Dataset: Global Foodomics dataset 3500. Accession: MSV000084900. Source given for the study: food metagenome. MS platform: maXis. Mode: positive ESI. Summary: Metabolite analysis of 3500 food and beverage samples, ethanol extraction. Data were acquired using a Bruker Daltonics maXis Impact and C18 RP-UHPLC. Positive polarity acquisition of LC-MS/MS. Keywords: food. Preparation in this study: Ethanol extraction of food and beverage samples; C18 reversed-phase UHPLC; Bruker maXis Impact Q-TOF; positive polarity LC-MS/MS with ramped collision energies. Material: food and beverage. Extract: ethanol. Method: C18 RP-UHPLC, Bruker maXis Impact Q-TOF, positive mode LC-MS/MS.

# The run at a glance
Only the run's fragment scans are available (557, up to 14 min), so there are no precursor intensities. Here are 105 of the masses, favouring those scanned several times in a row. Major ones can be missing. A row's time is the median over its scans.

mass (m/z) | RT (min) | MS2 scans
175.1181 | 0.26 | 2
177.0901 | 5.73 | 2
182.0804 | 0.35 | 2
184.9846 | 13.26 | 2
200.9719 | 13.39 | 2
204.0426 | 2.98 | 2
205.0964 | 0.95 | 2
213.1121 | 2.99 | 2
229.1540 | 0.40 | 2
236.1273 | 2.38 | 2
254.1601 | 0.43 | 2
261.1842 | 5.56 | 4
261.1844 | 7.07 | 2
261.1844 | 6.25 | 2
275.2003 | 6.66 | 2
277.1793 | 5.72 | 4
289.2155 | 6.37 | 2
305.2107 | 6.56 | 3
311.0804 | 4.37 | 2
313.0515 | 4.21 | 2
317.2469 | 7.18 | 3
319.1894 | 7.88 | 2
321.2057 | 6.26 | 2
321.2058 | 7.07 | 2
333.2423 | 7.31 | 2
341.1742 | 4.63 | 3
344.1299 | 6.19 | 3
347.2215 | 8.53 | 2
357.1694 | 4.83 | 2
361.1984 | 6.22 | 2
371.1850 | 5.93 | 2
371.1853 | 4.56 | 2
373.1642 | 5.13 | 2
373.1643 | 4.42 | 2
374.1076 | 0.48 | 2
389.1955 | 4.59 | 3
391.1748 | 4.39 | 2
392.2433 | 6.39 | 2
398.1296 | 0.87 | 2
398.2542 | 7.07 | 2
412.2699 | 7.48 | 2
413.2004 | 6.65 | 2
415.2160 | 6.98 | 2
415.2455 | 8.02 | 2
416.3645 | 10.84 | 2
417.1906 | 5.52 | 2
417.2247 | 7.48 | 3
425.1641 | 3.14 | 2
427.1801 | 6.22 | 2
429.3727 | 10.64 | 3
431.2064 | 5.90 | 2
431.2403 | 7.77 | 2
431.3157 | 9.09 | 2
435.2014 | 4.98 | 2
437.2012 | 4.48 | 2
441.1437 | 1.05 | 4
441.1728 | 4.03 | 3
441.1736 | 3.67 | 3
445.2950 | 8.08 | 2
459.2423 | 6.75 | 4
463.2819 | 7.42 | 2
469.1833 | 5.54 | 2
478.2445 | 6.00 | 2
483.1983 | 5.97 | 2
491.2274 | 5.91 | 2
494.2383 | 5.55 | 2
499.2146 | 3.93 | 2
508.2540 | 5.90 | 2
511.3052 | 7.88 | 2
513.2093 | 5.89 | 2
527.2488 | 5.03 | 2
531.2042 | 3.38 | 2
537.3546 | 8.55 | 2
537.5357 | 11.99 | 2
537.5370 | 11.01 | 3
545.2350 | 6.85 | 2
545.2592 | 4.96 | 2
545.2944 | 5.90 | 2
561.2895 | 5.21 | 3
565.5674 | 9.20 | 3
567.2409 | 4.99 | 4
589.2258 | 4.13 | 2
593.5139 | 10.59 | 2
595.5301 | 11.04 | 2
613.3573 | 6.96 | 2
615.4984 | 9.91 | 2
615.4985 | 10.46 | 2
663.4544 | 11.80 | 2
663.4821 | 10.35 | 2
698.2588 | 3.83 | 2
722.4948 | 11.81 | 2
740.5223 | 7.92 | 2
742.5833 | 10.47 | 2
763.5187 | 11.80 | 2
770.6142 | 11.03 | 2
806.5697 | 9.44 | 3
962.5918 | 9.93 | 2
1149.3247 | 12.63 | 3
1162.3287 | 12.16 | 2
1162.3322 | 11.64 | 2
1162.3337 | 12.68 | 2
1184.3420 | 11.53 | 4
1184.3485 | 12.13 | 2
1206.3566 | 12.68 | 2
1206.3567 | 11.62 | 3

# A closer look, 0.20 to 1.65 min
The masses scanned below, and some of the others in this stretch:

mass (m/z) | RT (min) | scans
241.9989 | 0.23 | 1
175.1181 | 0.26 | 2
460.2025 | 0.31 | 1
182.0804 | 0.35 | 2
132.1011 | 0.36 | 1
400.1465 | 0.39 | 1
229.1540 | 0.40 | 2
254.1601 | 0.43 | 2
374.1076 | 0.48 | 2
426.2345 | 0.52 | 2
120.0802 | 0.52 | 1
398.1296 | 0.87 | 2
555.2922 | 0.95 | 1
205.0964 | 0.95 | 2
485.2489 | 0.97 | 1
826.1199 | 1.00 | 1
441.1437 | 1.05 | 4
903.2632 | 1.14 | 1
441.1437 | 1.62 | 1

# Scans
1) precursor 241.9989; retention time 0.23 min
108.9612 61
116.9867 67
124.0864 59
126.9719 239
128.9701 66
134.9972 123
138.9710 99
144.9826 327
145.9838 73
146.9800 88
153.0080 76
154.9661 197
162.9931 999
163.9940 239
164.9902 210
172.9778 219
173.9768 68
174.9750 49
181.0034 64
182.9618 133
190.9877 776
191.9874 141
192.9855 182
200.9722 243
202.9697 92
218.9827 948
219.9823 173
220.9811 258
Reads as inorganic or metal-containing ion.

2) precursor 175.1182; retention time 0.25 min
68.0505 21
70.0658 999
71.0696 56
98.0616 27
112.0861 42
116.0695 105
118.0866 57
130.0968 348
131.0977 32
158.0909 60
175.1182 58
[M+H]+ of C6H14N4O2, probably Arginine, NC(N)=NCCCC(N)C(=O)O.
Possible structures for C6H14N4O2 [M+H]+ (probability):
  85% Arginine, NC(N)=NCCCC(N)C(=O)O
  15% other
Fragment ions:
  70.0658 C4H8N+ (loss of C2H7N3O2)
  112.0861 C5H10N3+ (loss of CH5NO2)
  116.0695 C5H10NO2+ (piece *CCCC(N)C(=O)O)
  118.0866 C5H12NO2+ (piece *CCCC(N)C(=O)O)
  130.0968 C5H12N3O+ (loss of CH3NO)
  158.0909 C6H12N3O2+ (loss of NH3)
  175.1182 C6H15N4O2+ (precursor)

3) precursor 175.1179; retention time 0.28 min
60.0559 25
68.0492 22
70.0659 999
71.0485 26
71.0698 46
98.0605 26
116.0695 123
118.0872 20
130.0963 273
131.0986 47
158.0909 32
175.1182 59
[M+H]+ of C6H14N4O2, probably Arginine, NC(N)=NCCCC(N)C(=O)O.
Possible structures for C6H14N4O2 [M+H]+ (probability):
  84% Arginine, NC(N)=NCCCC(N)C(=O)O
  16% other
Fragment ions:
  70.0659 C4H8N+ (loss of C2H7N3O2)
  116.0695 C5H10NO2+ (piece *CCCC(N)C(=O)O)
  130.0963 C5H12N3O+ (loss of CH3NO)
  175.1182 C6H15N4O2+ (precursor)

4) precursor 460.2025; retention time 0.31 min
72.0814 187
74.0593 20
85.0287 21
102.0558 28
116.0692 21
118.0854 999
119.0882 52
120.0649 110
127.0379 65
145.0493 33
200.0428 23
Fragments with one fitting formula: 120.0649 C4H10NO3+, 118.0854 C5H12NO2+, 72.0814 C4H10N+.

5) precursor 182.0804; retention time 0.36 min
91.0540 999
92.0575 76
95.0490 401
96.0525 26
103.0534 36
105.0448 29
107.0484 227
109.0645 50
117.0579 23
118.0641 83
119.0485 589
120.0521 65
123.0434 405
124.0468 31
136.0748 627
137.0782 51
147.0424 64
Level 2: Tyrosine | C9H11NO3 | [M+H]+ | NC(Cc1ccc(O)cc1)C(=O)O.
Fragment ions:
  91.0540 C7H7+ benzyl/tropylium
  95.0490 C6H7O+ (piece *c1ccc(O)cc1)
  103.0534 C8H7+ (loss of CH5NO3)
  107.0484 C7H7O+ hydroxybenzyl
  109.0645 C7H9O+ (piece *Cc1ccc(O)cc1)
  118.0641 C8H8N+ (loss of CH2O2 + H2O)
  119.0485 C8H7O+ (loss of CH5NO2)
  123.0434 C7H7O2+ (loss of C2H5NO)
  136.0748 C8H10NO+ tyrosine immonium
  147.0424 C9H7O2+ (loss of H2O + NH3)

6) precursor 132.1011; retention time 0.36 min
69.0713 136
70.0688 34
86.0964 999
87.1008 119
Tentatively Leucine, CC(C)CC(N)C(=O)O or a related isomer (C6H13NO2, [M+H]+).
Fragment ions:
  86.0964 C5H12N+ (loss of CH2O2)

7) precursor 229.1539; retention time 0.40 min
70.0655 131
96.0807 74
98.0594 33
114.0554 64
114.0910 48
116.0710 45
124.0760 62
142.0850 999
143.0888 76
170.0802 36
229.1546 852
Tentatively Tmap, CC(C(=O)N1CCCC1C(=O)[O-])[N+](C)(C)C (C11H21N2O3, [M]+).
Possible structures (probability):
  69% Tmap, CC(C(=O)N1CCCC1C(=O)[O-])[N+](C)(C)C as [M]+
  3% C[N+](C)(C)CCC(=O)N1CCCC1C(=O)O as [M]+ (in silico)
  28% other
Fragment ions:
  70.0655 C4H8N+ (loss of C7H13NO3)
  96.0807 C6H10N+ (loss of C5H11NO3)
  114.0554 C5H8NO2+ (loss of C6H13NO)
  114.0910 C6H12NO+ (loss of C5H9NO2)
  116.0710 C5H10NO2+ (loss of C6H11NO)
  124.0760 C7H10NO+ (loss of C4H11NO2)
  142.0850 C7H12NO2+ (loss of C4H9NO)
  229.1546 C11H21N2O3+ (precursor)

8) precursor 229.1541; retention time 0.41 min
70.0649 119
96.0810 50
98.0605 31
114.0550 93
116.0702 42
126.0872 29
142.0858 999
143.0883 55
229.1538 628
Tentatively Tmap, CC(C(=O)N1CCCC1C(=O)[O-])[N+](C)(C)C (C11H21N2O3, [M]+).
Possible structures (probability):
  68% Tmap, CC(C(=O)N1CCCC1C(=O)[O-])[N+](C)(C)C as [M]+
  3% C[N+](C)(C)CCC(=O)N1CCCC1C(=O)O as [M]+ (in silico)
  29% other
Fragment ions:
  70.0649 C4H8N+ (loss of C7H13NO3)
  96.0810 C6H10N+ (loss of C5H11NO3)
  114.0550 C5H8NO2+ (loss of C6H13NO)
  116.0702 C5H10NO2+ (loss of C6H11NO)
  142.0858 C7H12NO2+ (loss of C4H9NO)
  229.1538 C11H21N2O3+ (precursor)

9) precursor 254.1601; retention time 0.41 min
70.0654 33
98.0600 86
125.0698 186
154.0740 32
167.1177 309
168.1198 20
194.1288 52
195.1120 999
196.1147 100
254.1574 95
Tentatively Verpacamide A, NC(N)=NCCCC1NC(=O)C2CCCN2C1=O or a related isomer (C11H19N5O2, [M+H]+).
Fragment ions:
  98.0600 C5H8NO+ (loss of C6H12N4O)
  125.0698 C6H9N2O+ (loss of C5H11N3O)
  167.1177 C9H15N2O+ (loss of C2H5N3O)
  194.1288 C10H16N3O+ (loss of CH4N2O)
  195.1120 C10H15N2O2+ (loss of CH5N3)
  254.1574 C11H20N5O2+ (precursor)

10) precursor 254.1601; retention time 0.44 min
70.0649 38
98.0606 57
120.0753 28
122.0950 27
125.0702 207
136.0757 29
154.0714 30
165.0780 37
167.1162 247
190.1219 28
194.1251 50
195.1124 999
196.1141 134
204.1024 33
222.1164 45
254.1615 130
Tentatively Verpacamide A, NC(N)=NCCCC1NC(=O)C2CCCN2C1=O or a related isomer (C11H19N5O2, [M+H]+). Likely class: Carboxylic acids and derivatives.
Fragment ions:
  98.0606 C5H8NO+ (loss of C6H12N4O)
  125.0702 C6H9N2O+ (loss of C5H11N3O)
  167.1162 C9H15N2O+ (loss of C2H5N3O)
  195.1124 C10H15N2O2+ (loss of CH5N3)
  254.1615 C11H20N5O2+ (precursor)

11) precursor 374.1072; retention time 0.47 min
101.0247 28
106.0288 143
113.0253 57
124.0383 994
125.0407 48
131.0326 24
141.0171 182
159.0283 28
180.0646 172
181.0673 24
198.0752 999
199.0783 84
Ion C15H20NO10+, likely [M+H]+ of C15H19NO10; structure open.
Possible structures for C15H19NO10 [M+H]+ (probability):
  15% O=C(OCC(O)COC1OC(C(=O)O)C(O)C(O)C1O)c1cccnc1 (in silico)
  6% O=C(OCC(CO)OC1OC(C(=O)O)C(O)C(O)C1O)c1cccnc1 (in silico)
  79% other
Fragment ions:
  106.0288 C6H4NO+
  124.0383 C6H6NO2+
  141.0171 C6H5O4+
  180.0646 C9H10NO3+ (loss of C6H10O7)
  198.0752 C9H12NO4+ (loss of C6H8O6)

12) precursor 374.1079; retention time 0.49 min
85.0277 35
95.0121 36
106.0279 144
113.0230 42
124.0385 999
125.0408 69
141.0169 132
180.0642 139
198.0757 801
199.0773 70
Ion C15H20NO10+, likely [M+H]+ of C15H19NO10; structure open. Likely class: Organooxygen compounds.
Possible structures for C15H19NO10 [M+H]+ (probability):
  15% O=C(OCC(O)COC1OC(C(=O)O)C(O)C(O)C1O)c1cccnc1 (in silico)
  6% O=C(OCC(CO)OC1OC(C(=O)O)C(O)C(O)C1O)c1cccnc1 (in silico)
  79% other
Fragment ions:
  106.0279 C6H4NO+
  113.0230 C5H5O3+
  124.0385 C6H6NO2+
  141.0169 C6H5O4+
  180.0642 C9H10NO3+ (loss of C6H10O7)
  198.0757 C9H12NO4+ (loss of C6H8O6)

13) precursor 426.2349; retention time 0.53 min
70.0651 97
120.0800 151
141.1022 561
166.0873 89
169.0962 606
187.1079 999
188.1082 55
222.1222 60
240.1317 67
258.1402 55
Best ion formula, uncertain: C19H32N5O6+.
Fragment ions:
  70.0651 C4H8N+
  120.0800 C8H10N+
  141.1022 C7H13N2O+
  169.0962 C8H13N2O2+
  187.1079 C8H15N2O3+
  222.1222 C11H16N3O2+
  240.1317 C11H18N3O3+ (loss of C8H14N2O3)
  258.1402 C6H20N5O6+ (loss of C13H12)

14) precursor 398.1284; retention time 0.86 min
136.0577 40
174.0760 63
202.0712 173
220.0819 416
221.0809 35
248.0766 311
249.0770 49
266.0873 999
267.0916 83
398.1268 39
Ion C15H20N5O8+, likely [M+H]+ of C15H19N5O8; structure open. Likely class: Purine nucleosides.
Possible structures for C15H19N5O8 [M+H]+ (probability):
  16% O=C(O)CCC(Nc1ncnc2c1ncn2C1OC(CO)C(O)C1O)C(=O)O (in silico)
  7% CC(C(=O)O)C(Nc1ncnc2c1ncn2C1OC(CO)C(O)C1O)C(=O)O
  77% other
Fragment ions:
  266.0873 C10H12N5O4+ (loss of C5H8O4)
  398.1268 C15H20N5O8+ (precursor)

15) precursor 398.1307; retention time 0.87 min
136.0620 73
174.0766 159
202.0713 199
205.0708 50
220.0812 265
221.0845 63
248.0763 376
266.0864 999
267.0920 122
Ion C15H20N5O8+, likely [M+H]+ of C15H19N5O8; structure open.
Possible structures for C15H19N5O8 [M+H]+ (probability):
  16% O=C(O)CCC(Nc1ncnc2c1ncn2C1OC(CO)C(O)C1O)C(=O)O (in silico)
  7% CC(C(=O)O)C(Nc1ncnc2c1ncn2C1OC(CO)C(O)C1O)C(=O)O
  77% other
Fragment ions:
  136.0620 C5H6N5+
  266.0864 C10H12N5O4+ (loss of C5H8O4)

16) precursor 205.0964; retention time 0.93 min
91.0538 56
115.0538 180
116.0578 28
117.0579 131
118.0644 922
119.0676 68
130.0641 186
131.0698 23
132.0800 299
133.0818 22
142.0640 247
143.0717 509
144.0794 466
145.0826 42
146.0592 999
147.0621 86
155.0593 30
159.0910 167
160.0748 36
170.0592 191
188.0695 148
[M+H]+, C11H12N2O2, NC(Cc1c[nH]c2ccccc12)C(=O)O, Tryptophan [level 2].
Fragment ions:
  91.0538 C7H7+ (loss of C4H6N2O2)
  115.0538 C9H7+ (loss of C2H6N2O2)
  118.0644 C8H8N+ (piece *c1c[nH]c2ccccc12)
  130.0641 C9H8N+ indolylmethyl (quinolinium)
  132.0800 C9H10N+ (piece *Cc1c[nH]c2ccccc12)
  142.0640 C10H8N+ (loss of CH5NO2)
  144.0794 C10H10N+ (loss of CH3NO2)
  146.0592 C9H8NO+ (loss of C2H5NO)
  159.0910 C10H11N2+ tryptophan immonium
  170.0592 C11H8NO+ (loss of H2O + NH3)
  188.0695 C11H10NO2+ (loss of NH3)

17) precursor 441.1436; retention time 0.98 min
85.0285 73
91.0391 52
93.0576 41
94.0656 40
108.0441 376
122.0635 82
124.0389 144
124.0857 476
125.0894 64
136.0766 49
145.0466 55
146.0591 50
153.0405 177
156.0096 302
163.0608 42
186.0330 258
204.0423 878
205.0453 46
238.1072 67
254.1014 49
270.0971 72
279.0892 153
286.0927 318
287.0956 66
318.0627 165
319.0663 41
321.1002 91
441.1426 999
[M+H]+ of C18H24N4O7S, probably Cc1cc(C)nc(NS(=O)(=O)c2ccc(NC3OC(CO)C(O)C(O)C3O)cc2)n1.
Possible structures for C18H24N4O7S [M+H]+ (probability):
  75% Cc1cc(C)nc(NS(=O)(=O)c2ccc(NC3OC(CO)C(O)C(O)C3O)cc2)n1
  25% other
Fragment ions:
  85.0285 C4H5O2+
  91.0391 C3H7O3+
  94.0656 C6H8N+
  108.0441 C6H6NO+
  122.0635 C4H12NOS+
  124.0389 C6H6NO2+
  124.0857 C6H10N3+ (piece *Nc1nc(C)cc(C)n1)
  146.0591 C9H8NO+
  153.0405 C5H5N4O2+
  156.0096 C6H6NO2S+
  238.1072 C12H16NO4+
  254.1014 C12H16NO5+ (piece *c1ccc(NC2OC(CO)C(O)C(O)C2O)cc1)
  279.0892 C12H15N4O2S+ (piece *Nc1ccc(S(=O)(=O)Nc2nc(C)cc(C)n2)cc1)
  318.0627 C12H16NO7S+ (piece *S(=O)(=O)c1ccc(NC2OC(CO)C(O)C(O)C2O)cc1)
  441.1426 C18H25N4O7S+ (precursor)

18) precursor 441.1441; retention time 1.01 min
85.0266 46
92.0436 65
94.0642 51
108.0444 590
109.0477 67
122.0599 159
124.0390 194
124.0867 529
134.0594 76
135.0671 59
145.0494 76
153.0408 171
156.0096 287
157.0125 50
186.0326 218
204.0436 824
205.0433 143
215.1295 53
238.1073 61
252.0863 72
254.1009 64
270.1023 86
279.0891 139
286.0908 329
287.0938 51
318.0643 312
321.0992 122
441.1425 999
[M+H]+ of C18H24N4O7S, probably Cc1cc(C)nc(NS(=O)(=O)c2ccc(NC3OC(CO)C(O)C(O)C3O)cc2)n1. Likely class: Benzene and substituted derivatives.
Possible structures for C18H24N4O7S [M+H]+ (probability):
  75% Cc1cc(C)nc(NS(=O)(=O)c2ccc(NC3OC(CO)C(O)C(O)C3O)cc2)n1
  25% other
Fragment ions:
  94.0642 C6H8N+
  108.0444 C6H6NO+
  122.0599 C7H8NO+
  124.0390 C6H6NO2+
  124.0867 C6H10N3+ (piece *Nc1nc(C)cc(C)n1)
  134.0594 C8H8NO+
  153.0408 C5H5N4O2+
  156.0096 C6H6NO2S+
  238.1073 C12H16NO4+
  252.0863 C12H14NO5+ (loss of C6H11N3O2S)
  254.1009 C12H16NO5+ (piece *c1ccc(NC2OC(CO)C(O)C(O)C2O)cc1)
  279.0891 C12H15N4O2S+ (piece *Nc1ccc(S(=O)(=O)Nc2nc(C)cc(C)n2)cc1)
  318.0643 C12H16NO7S+ (piece *S(=O)(=O)c1ccc(NC2OC(CO)C(O)C(O)C2O)cc1)
  441.1425 C18H25N4O7S+ (precursor)

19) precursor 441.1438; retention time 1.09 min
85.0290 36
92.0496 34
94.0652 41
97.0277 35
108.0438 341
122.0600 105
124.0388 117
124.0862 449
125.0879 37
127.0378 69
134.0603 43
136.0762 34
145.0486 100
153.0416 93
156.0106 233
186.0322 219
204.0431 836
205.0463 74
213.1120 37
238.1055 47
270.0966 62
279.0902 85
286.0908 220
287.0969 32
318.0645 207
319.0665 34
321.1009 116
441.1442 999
[M+H]+ of C18H24N4O7S, probably Cc1cc(C)nc(NS(=O)(=O)c2ccc(NC3OC(CO)C(O)C(O)C3O)cc2)n1.
Possible structures for C18H24N4O7S [M+H]+ (probability):
  75% Cc1cc(C)nc(NS(=O)(=O)c2ccc(NC3OC(CO)C(O)C(O)C3O)cc2)n1
  25% other
Fragment ions:
  85.0290 C4H5O2+
  92.0496 C6H6N+
  94.0652 C6H8N+
  97.0277 C5H5O2+
  108.0438 C6H6NO+
  122.0600 C7H8NO+
  124.0388 C6H6NO2+
  124.0862 C6H10N3+ (piece *Nc1nc(C)cc(C)n1)
  127.0378 C6H7O3+
  134.0603 C8H8NO+
  136.0762 C8H10NO+
  145.0486 C6H9O4+
  156.0106 C6H6NO2S+
  238.1055 C12H16NO4+
  270.0966 C12H16NO6+ (loss of C6H9N3OS)
  279.0902 C12H15N4O2S+ (piece *Nc1ccc(S(=O)(=O)Nc2nc(C)cc(C)n2)cc1)
  318.0645 C12H16NO7S+ (piece *S(=O)(=O)c1ccc(NC2OC(CO)C(O)C(O)C2O)cc1)
  441.1442 C18H25N4O7S+ (precursor)

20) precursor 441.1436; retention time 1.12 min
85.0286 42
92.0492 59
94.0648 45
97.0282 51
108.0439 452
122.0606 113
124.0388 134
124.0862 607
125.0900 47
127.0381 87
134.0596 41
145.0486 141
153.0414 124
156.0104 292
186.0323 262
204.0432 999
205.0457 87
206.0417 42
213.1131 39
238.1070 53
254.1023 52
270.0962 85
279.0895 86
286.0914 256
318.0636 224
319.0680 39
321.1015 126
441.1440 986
[M+H]+ of C18H24N4O7S, probably Cc1cc(C)nc(NS(=O)(=O)c2ccc(NC3OC(CO)C(O)C(O)C3O)cc2)n1.
Possible structures for C18H24N4O7S [M+H]+ (probability):
  75% Cc1cc(C)nc(NS(=O)(=O)c2ccc(NC3OC(CO)C(O)C(O)C3O)cc2)n1
  25% other
Fragment ions:
  85.0286 C4H5O2+
  92.0492 C6H6N+
  94.0648 C6H8N+
  97.0282 C5H5O2+
  108.0439 C6H6NO+
  122.0606 C7H8NO+
  124.0388 C6H6NO2+
  124.0862 C6H10N3+ (piece *Nc1nc(C)cc(C)n1)
  127.0381 C6H7O3+
  134.0596 C8H8NO+
  145.0486 C6H9O4+
  156.0104 C6H6NO2S+
  238.1070 C12H16NO4+
  270.0962 C12H16NO6+ (loss of C6H9N3OS)
  279.0895 C12H15N4O2S+ (piece *Nc1ccc(S(=O)(=O)Nc2nc(C)cc(C)n2)cc1)
  286.0914 C12H16NO7+ (loss of C6H9N3S)
  318.0636 C12H16NO7S+ (piece *S(=O)(=O)c1ccc(NC2OC(CO)C(O)C(O)C2O)cc1)
  441.1440 C18H25N4O7S+ (precursor)

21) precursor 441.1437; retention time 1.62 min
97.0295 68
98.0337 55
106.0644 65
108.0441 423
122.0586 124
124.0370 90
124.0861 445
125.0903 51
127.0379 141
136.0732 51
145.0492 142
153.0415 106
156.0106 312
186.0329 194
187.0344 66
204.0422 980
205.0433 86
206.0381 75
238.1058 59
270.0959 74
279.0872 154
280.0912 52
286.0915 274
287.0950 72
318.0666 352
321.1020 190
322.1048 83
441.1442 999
[M+H]+ of C18H24N4O7S, probably Cc1cc(C)nc(NS(=O)(=O)c2ccc(NC3OC(CO)C(O)C(O)C3O)cc2)n1. Likely class: Benzene and substituted derivatives.
Possible structures for C18H24N4O7S [M+H]+ (probability):
  75% Cc1cc(C)nc(NS(=O)(=O)c2ccc(NC3OC(CO)C(O)C(O)C3O)cc2)n1
  25% other
Fragment ions:
  98.0337 C3H4N3O+
  106.0644 C7H8N+
  108.0441 C6H6NO+
  122.0586 C7H8NO+
  124.0861 C6H10N3+ (piece *Nc1nc(C)cc(C)n1)
  127.0379 C6H7O3+
  156.0106 C6H6NO2S+
  238.1058 C12H16NO4+
  270.0959 C12H16NO6+ (loss of C6H9N3OS)
  321.1020 C14H17N4O3S+ (loss of C4H8O4)
  441.1442 C18H25N4O7S+ (precursor)

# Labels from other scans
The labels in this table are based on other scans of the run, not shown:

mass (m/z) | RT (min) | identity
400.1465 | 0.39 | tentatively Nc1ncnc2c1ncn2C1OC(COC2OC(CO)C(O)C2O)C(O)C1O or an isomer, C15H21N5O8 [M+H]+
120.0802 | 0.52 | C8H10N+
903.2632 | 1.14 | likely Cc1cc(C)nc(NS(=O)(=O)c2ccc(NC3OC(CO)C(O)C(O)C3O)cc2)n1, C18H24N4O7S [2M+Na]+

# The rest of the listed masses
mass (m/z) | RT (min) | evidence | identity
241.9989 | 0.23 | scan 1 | probably an inorganic or metal-containing ion
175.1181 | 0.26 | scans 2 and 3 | likely Arginine, C6H14N4O2 [M+H]+
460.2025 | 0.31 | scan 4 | no label
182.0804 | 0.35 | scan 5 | putatively Tyrosine, C9H11NO3 [M+H]+
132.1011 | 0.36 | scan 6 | tentatively Leucine or an isomer, C6H13NO2 [M+H]+
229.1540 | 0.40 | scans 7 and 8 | tentatively Tmap, C11H21N2O3 [M]+
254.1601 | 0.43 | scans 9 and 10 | tentatively Verpacamide A or an isomer, C11H19N5O2 [M+H]+
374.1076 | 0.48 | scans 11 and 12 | probably C15H19NO10 [M+H]+
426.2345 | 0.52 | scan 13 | tentatively C19H32N5O6+
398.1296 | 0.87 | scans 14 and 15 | probably C15H19N5O8 [M+H]+
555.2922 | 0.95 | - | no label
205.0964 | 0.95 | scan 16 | putatively Tryptophan, C11H12N2O2 [M+H]+
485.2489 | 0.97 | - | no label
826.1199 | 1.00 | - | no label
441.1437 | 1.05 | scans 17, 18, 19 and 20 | likely Cc1cc(C)nc(NS(=O)(=O)c2ccc(NC3OC(CO)C(O)C(O)C3O)cc2)n1, C18H24N4O7S [M+H]+
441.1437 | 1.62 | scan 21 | likely Cc1cc(C)nc(NS(=O)(=O)c2ccc(NC3OC(CO)C(O)C(O)C3O)cc2)n1, C18H24N4O7S [M+H]+